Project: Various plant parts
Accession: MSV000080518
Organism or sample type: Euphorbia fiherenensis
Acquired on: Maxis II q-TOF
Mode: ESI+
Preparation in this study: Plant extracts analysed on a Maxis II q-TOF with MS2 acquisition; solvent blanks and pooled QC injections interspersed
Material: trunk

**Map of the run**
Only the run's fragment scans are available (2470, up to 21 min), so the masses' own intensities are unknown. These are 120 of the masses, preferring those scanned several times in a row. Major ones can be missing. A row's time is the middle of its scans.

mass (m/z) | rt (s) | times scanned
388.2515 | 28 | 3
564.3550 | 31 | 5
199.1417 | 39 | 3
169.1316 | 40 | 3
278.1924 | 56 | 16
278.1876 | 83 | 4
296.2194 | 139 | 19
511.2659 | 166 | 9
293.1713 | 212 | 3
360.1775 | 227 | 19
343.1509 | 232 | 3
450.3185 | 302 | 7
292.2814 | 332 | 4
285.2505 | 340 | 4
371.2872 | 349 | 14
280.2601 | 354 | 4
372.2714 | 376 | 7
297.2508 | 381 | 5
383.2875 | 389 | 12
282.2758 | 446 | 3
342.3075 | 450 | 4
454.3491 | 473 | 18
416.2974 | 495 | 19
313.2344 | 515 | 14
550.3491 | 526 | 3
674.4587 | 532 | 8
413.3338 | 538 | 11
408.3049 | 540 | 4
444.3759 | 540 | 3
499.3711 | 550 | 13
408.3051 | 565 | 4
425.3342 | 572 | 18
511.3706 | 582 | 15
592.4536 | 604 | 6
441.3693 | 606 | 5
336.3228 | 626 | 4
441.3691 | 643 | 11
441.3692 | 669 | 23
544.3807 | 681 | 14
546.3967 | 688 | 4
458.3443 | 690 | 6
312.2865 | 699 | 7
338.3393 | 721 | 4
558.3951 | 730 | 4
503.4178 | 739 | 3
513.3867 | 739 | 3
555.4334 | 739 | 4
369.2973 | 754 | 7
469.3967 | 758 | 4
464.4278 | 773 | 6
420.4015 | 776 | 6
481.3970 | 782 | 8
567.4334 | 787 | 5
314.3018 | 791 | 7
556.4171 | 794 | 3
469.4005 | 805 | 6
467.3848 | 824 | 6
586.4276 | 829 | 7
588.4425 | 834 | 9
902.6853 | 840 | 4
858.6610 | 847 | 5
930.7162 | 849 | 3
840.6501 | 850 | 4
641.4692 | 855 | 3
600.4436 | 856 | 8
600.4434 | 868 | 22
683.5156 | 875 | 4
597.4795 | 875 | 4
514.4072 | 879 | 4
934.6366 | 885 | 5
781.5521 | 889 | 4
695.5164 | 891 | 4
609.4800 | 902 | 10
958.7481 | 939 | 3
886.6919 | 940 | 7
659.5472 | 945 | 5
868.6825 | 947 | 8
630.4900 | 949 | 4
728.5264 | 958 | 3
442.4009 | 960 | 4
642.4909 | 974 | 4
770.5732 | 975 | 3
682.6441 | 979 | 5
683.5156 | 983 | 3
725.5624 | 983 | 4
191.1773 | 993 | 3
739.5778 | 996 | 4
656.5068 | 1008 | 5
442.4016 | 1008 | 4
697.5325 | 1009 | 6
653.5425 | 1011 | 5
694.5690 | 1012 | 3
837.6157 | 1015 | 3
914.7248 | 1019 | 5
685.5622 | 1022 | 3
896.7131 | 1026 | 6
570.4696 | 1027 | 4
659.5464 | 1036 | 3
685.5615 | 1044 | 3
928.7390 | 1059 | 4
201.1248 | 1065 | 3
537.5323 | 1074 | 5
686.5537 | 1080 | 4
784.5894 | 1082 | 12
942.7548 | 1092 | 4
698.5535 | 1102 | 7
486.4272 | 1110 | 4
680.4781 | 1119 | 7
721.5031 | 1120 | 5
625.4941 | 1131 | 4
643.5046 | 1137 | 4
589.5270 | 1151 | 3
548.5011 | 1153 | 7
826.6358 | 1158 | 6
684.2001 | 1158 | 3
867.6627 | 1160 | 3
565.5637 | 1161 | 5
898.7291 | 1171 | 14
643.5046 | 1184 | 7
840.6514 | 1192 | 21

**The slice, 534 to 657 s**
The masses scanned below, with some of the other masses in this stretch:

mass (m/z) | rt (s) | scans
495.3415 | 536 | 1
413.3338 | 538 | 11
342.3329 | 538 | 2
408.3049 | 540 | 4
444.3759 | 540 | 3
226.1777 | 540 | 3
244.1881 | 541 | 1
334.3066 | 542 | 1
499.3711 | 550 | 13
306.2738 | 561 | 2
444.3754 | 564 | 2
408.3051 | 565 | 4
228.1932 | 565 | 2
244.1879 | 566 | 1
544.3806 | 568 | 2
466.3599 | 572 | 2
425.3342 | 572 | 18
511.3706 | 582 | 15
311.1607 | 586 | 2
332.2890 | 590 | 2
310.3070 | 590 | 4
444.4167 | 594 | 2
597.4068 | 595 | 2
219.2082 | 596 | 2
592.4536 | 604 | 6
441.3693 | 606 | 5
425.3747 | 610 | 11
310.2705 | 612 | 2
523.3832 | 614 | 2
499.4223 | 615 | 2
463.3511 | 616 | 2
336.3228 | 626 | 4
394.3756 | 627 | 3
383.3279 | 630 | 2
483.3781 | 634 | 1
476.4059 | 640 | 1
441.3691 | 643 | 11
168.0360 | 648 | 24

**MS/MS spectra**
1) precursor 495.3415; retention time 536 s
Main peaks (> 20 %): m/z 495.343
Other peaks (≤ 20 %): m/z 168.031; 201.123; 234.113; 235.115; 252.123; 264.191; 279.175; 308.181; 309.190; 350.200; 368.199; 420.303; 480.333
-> Tentative composition C30H48NaO4+. This ion alone may not settle the call.

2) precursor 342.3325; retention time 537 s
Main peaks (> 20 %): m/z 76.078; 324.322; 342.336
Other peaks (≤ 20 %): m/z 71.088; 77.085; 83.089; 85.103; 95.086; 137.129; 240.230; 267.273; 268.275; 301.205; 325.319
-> C21H44NO2+; most likely C21H43NO2 as [M+H]+. No structure assigned. A better scan would help confirm this. (p = 0.71).
Peaks:
- 85.103 C6H13+
- 95.086 C7H11+
- 240.230 C15H30NO+
- 324.322 C21H42NO+
- 342.336 C21H44NO2+ (precursor)
Possible structures for C21H43NO2 [M+H]+ (probability):
- N-(3-hydroxypropyl)octadecanamide, CCCCCCCCCCCCCCCCCC(=O)NCCCO, p=15%
- N-(2-hydroxypropyl)octadecanamide, CCCCCCCCCCCCCCCCCC(=O)NCC(C)O, p=4%
- something else, p=81%

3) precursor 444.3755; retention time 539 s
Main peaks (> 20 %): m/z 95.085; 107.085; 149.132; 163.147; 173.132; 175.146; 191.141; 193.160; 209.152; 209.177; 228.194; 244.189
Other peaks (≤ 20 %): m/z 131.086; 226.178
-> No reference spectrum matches. No confident formula.

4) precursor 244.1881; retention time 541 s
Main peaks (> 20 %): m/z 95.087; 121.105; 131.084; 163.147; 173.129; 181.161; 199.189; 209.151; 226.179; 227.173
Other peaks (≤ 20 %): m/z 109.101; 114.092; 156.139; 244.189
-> C13H26NO3+; most likely C13H25NO3 as [M+H]+. No structure assigned.

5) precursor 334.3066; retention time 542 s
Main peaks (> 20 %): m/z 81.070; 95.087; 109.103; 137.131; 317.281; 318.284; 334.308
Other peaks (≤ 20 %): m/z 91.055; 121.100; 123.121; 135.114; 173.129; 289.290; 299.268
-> Tentative composition C22H40NO+. A better scan would help confirm this. (p = 0.74).
Peaks:
- 81.070 C6H9+
- 91.055 C7H7+
- 95.087 C7H11+
- 109.103 C8H13+
- 121.100 C9H13+
- 137.131 C10H17+
- 289.290 C21H37+
- 317.281 C22H37O+
- 334.308 C22H40NO+ (precursor)

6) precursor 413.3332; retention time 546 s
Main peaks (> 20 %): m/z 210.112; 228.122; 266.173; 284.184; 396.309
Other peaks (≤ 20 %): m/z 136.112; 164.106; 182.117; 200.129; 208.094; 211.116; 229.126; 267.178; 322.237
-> C23H45N2O4+; most likely C23H41NO4 as [M+NH4]+. No structure assigned. A better scan would help confirm this. (p = 0.75).
Peaks:
- 136.112 C9H14N+
- 164.106 C10H14NO+
- 182.117 C10H16NO2+
- 200.129 C10H18NO3+
- 208.094 C11H14NO3+
- 210.112 C11H16NO3+
- 228.122 C11H18NO4+
- 284.184 C15H26NO4+
- 396.309 C23H42NO4+

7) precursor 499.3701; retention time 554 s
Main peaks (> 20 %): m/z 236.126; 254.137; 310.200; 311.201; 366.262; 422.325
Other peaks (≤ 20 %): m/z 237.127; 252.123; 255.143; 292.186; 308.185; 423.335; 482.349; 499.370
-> Tentative composition C30H52NaO4+. This ion alone may not settle the call. Much of the strong signal is not assigned to this ion.

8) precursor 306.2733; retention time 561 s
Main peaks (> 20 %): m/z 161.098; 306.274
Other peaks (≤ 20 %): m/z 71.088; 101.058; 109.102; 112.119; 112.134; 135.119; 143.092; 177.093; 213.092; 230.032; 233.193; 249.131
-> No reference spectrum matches. No confident formula.

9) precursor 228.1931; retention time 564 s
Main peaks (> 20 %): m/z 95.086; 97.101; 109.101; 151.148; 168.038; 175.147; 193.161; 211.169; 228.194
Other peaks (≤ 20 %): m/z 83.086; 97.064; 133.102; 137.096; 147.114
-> Ion formula C13H26NO2+; adduct and structure open. (p = 1.00). Likely class: Fatty Acyls.
Peaks:
- 83.086 C6H11+
- 95.086 C7H11+
- 97.064 C6H9O+
- 97.101 C7H13+
- 109.101 C8H13+
- 133.102 C10H13+
- 151.148 C11H19+
- 175.147 C13H19+
- 193.161 C13H21O+
- 211.169 C13H23O2+
- 228.194 C13H26NO2+ (precursor)

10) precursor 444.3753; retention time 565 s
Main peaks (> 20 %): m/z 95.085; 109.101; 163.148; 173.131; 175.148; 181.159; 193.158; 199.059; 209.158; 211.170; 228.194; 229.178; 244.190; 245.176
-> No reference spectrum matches. No confident formula.

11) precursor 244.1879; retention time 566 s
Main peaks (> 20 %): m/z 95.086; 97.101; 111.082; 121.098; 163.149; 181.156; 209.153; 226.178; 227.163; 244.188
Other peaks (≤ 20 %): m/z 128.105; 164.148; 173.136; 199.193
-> Ion formula C13H26NO3+; adduct and structure open. A better scan would help confirm this. (p = 0.95).
Peaks:
- 95.086 C7H11+
- 97.101 C7H13+
- 163.149 C12H19+
- 181.156 C12H21O+
- 209.153 C13H21O2+
- 226.178 C13H24NO2+
- 227.163 C13H23O3+
- 244.188 C13H26NO3+ (precursor)

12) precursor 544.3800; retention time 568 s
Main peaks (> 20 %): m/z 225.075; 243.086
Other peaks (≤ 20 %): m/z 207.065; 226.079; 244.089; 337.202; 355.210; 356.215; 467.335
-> C29H54NO8+; most likely C29H50O8 as [M+NH4]+. No structure assigned. (p = 0.73). Likely class: Carboxylic acids and derivatives.
Peaks:
- 207.065 C11H11O4+
- 225.075 C11H13O5+
- 243.086 C11H15O6+
- 355.210 C19H31O6+
- 467.335 C27H47O6+

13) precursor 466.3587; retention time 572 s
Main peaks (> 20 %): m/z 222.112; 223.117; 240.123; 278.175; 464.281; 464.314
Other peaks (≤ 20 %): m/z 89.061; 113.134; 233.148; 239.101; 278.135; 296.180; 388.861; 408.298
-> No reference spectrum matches. No confident formula. Low-mass fragments fit 89.061 C4H9O2+. Possible markers: 89.061 (polyethylene glycol unit).

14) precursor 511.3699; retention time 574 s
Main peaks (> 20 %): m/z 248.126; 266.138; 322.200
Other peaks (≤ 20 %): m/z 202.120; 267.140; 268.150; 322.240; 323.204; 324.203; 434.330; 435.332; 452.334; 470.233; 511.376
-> Tentative composition C28H51N2O6+. (p = 0.68).
Peaks:
- 248.126 C14H18NO3+
- 266.138 C14H20NO4+
- 322.200 C18H28NO4+
- 322.240 C19H32NO3+
- 434.330 C26H44NO4+
- 452.334 C26H46NO5+
- 511.376 C28H51N2O6+ (precursor)

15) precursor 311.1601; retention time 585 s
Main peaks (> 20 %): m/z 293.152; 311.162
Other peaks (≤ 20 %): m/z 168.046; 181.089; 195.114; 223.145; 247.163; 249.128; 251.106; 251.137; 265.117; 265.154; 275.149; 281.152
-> Ion formula C20H23O3+; adduct and structure open. Possibly formed in the source.

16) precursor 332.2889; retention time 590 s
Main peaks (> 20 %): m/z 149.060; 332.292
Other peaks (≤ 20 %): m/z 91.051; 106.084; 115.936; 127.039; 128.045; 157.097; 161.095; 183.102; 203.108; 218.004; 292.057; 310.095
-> Ion formula C20H39NNaO+; adduct and structure open. This ion alone may not settle the call.

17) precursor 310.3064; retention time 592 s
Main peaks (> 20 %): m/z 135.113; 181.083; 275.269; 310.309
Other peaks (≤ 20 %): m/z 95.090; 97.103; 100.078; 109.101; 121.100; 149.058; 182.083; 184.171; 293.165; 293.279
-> Tentative composition C20H40NO+. A better scan would help confirm this.

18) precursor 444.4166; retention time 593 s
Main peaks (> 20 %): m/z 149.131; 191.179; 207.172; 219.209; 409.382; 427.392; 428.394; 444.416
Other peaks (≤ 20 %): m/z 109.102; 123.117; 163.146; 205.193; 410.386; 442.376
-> Tentative composition C30H54NO+. A better scan would help confirm this. (p = 0.87).
Peaks:
- 109.102 C8H13+
- 123.117 C9H15+
- 149.131 C11H17+
- 163.146 C12H19+
- 191.179 C14H23+
- 205.193 C15H25+
- 207.172 C14H23O+
- 219.209 C16H27+
- 409.382 C30H49+
- 427.392 C30H51O+
- 444.416 C30H54NO+ (precursor)
Possible structures for C30H50O [M+NH4]+ (probability):
- beta-amyrin, CC1(C)CCC2(C)CCC3(C)C(=CCC4C5(C)CCC(O)C(C)(C)C5CCC43C)C2C1, p=18%
- CC(C)C1=C2CCC3(C)C(CCC4C5(C)CCC(O)C(C)(C)C5CCC43C)C2(C)CC1, p=3%
- something else, p=79%

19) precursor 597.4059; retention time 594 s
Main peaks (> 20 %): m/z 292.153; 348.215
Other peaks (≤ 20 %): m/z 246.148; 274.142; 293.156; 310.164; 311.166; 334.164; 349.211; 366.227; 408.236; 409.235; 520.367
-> Precursor ion composition C28H53N8O6+; no structure assigned.
Peaks:
- 334.164 C18H24NO5+
- 409.235 C21H33N2O6+

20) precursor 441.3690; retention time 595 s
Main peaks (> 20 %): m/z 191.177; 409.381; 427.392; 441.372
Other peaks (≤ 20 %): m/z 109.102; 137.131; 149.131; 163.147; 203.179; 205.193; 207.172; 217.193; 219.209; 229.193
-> Ion formula C30H49O2+; adduct and structure open. (p = 1.00).
Peaks:
- 109.102 C8H13+
- 137.131 C10H17+
- 149.131 C11H17+
- 163.147 C12H19+
- 191.177 C14H23+
- 203.179 C15H23+
- 205.193 C15H25+
- 207.172 C14H23O+
- 217.193 C16H25+
- 219.209 C16H27+
- 229.193 C17H25+
- 441.372 C30H49O2+ (precursor)

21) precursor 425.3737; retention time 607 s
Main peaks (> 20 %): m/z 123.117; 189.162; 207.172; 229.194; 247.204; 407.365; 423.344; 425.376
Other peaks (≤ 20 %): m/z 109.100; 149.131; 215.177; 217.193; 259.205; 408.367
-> Tentative composition C30H49O+. Possibly formed in the source. (p = 0.53).
Peaks:
- 109.100 C8H13+
- 123.117 C9H15+
- 149.131 C11H17+
- 189.162 C14H21+
- 207.172 C14H23O+
- 215.177 C16H23+
- 217.193 C16H25+
- 229.194 C17H25+
- 247.204 C17H27O+
- 259.205 C18H27O+
- 407.365 C30H47+
- 425.376 C30H49O+ (precursor)

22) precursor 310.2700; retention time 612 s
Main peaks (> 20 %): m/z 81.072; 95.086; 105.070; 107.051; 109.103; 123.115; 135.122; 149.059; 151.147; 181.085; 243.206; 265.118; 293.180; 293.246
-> Tentative composition C19H36NO2+. A better scan would help confirm this. Much of the strong signal is not assigned to this ion.

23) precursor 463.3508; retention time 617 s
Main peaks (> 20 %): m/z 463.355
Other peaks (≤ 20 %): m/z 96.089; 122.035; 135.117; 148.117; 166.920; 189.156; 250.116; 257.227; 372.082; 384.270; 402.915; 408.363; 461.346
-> Tentative composition C30H48NaO2+. This ion alone may not settle the call.

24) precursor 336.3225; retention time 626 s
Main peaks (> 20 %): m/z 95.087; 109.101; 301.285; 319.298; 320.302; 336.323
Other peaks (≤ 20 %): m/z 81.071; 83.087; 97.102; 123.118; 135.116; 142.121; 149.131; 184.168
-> Tentative composition C22H42NO+. (p = 0.58).
Peaks:
- 81.071 C6H9+
- 83.087 C6H11+
- 95.087 C7H11+
- 97.102 C7H13+
- 109.101 C8H13+
- 123.118 C9H15+
- 135.116 C10H15+
- 142.121 C8H16NO+
- 149.131 C11H17+
- 184.168 C11H22NO+
- 301.285 C22H37+
- 319.298 C22H39O+
- 336.323 C22H42NO+ (precursor)

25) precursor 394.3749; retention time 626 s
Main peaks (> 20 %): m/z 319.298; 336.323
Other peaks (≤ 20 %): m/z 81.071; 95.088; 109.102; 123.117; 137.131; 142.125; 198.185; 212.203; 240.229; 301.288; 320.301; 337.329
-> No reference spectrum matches. No confident formula. Low-mass fragments fit 109.102 C8H13+, 81.071 C6H9+.

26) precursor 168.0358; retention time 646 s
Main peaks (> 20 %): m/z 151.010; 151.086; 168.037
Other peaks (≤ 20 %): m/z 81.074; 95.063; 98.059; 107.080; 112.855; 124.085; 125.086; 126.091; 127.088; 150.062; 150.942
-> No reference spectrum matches. No confident formula. Precursor loses NH3 to 151.010.

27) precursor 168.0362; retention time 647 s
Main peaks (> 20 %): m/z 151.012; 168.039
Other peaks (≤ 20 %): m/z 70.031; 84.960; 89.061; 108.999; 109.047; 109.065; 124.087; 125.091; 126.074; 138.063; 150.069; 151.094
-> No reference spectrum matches. Ranked ion formulas (unconfirmed): C4H7N3NaO3+, score 0.13.

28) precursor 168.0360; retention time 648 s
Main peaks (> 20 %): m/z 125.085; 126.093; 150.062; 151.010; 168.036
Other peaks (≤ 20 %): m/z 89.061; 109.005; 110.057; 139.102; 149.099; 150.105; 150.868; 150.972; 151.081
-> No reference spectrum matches. No confident formula. Precursor loses NH3 to 151.010. Low-mass fragments fit 89.061 C4H9O2+.

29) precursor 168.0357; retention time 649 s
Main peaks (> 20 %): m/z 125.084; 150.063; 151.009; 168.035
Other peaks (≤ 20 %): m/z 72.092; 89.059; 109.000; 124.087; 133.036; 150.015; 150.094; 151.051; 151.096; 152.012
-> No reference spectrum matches. No confident formula. Precursor loses NH3 to 151.009.

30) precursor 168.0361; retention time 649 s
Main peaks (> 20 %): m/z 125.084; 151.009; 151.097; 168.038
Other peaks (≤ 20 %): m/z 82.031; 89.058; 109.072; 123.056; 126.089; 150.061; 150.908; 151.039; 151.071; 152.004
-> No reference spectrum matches. No confident formula. Precursor loses NH3 to 151.009. Low-mass fragments fit 89.058 C4H9O2+.

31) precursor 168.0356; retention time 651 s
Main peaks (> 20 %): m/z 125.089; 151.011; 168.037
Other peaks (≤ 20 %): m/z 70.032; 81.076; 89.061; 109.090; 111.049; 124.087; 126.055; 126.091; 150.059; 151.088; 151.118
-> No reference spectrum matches. No confident formula. Low-mass fragments fit 89.061 C4H9O2+.

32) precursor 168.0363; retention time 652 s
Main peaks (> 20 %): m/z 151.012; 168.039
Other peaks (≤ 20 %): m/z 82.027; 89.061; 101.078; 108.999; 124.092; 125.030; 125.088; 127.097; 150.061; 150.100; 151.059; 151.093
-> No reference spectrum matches. Ranked ion formulas (unconfirmed): C4H7N3NaO3+, score 0.19.

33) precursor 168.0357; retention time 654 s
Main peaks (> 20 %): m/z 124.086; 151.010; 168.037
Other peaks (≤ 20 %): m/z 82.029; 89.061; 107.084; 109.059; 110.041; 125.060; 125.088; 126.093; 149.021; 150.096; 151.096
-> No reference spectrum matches. No confident formula. Low-mass fragments fit 89.061 C4H9O2+.

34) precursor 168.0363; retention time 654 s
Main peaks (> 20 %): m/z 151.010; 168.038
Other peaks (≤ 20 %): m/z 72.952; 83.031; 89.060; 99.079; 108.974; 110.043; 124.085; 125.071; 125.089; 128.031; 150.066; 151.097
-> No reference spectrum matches. Ranked ion formulas (unconfirmed): C4H7N3NaO3+, score 0.13. Precursor loses NH3 to 151.010.

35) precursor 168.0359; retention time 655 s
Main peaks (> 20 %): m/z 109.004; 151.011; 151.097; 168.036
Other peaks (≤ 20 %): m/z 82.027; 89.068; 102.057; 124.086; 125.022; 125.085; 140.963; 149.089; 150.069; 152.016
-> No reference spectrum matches. Ranked ion formulas (unconfirmed): C4H7N3NaO3+, score 0.16.

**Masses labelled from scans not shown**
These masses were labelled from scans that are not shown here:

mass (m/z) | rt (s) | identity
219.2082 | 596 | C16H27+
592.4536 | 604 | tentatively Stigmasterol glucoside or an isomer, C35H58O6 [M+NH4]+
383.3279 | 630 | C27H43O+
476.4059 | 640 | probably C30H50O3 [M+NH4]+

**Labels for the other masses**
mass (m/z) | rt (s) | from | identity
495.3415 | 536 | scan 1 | tentatively C30H48NaO4+
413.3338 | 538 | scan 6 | probably C23H41NO4 [M+NH4]+
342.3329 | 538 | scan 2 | probably C21H43NO2 [M+H]+
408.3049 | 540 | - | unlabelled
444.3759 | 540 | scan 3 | unlabelled
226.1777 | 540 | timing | probably [M+H-H2O]+ of the molecule that gives 244.1881 (C13H25NO3)
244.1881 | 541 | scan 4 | probably C13H25NO3 [M+H]+
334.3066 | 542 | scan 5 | tentatively C22H40NO+
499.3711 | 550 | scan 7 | tentatively C30H52NaO4+ (the spectrum may be mixed)
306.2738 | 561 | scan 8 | unlabelled
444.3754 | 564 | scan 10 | unlabelled
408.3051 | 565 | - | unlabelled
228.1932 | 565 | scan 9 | C13H26NO2+
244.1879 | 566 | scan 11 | probably C13H26NO3+
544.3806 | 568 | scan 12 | probably C29H50O8 [M+NH4]+
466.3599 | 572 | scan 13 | unlabelled
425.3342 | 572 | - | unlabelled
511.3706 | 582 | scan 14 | tentatively C28H51N2O6+
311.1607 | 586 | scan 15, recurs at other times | probably C20H23O3+ (perhaps background, or a peak's tail)
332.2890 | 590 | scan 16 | probably C20H39NNaO+
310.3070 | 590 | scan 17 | tentatively C20H40NO+
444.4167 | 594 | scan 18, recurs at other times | tentatively C30H54NO+ (perhaps background, or a peak's tail)
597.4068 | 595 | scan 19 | C28H53N8O6+
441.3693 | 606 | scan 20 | C30H49O2+
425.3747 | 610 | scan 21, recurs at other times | tentatively C30H49O+ (perhaps background, or a peak's tail)
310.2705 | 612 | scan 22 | tentatively C19H36NO2+ (the spectrum may be mixed)
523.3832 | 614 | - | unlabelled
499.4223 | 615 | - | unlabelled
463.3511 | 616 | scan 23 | tentatively C30H48NaO2+
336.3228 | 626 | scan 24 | tentatively C22H42NO+
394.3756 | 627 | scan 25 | unlabelled
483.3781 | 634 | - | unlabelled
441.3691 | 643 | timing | probably [M+H-H2O]+ of the molecule that gives 476.4059 (C30H50O3)
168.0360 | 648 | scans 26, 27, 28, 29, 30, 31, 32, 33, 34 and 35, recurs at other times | unlabelled (perhaps background, or a peak's tail)

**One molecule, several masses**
- At 541 s, 2 masses probably come from one molecule, C13H25NO3: 244.1881 [M+H]+ and 226.1777 [M+H-H2O]+.
- At 640 s, 2 masses probably come from one molecule, C30H50O3: 476.4059 [M+NH4]+ and 441.3691 [M+H-H2O]+.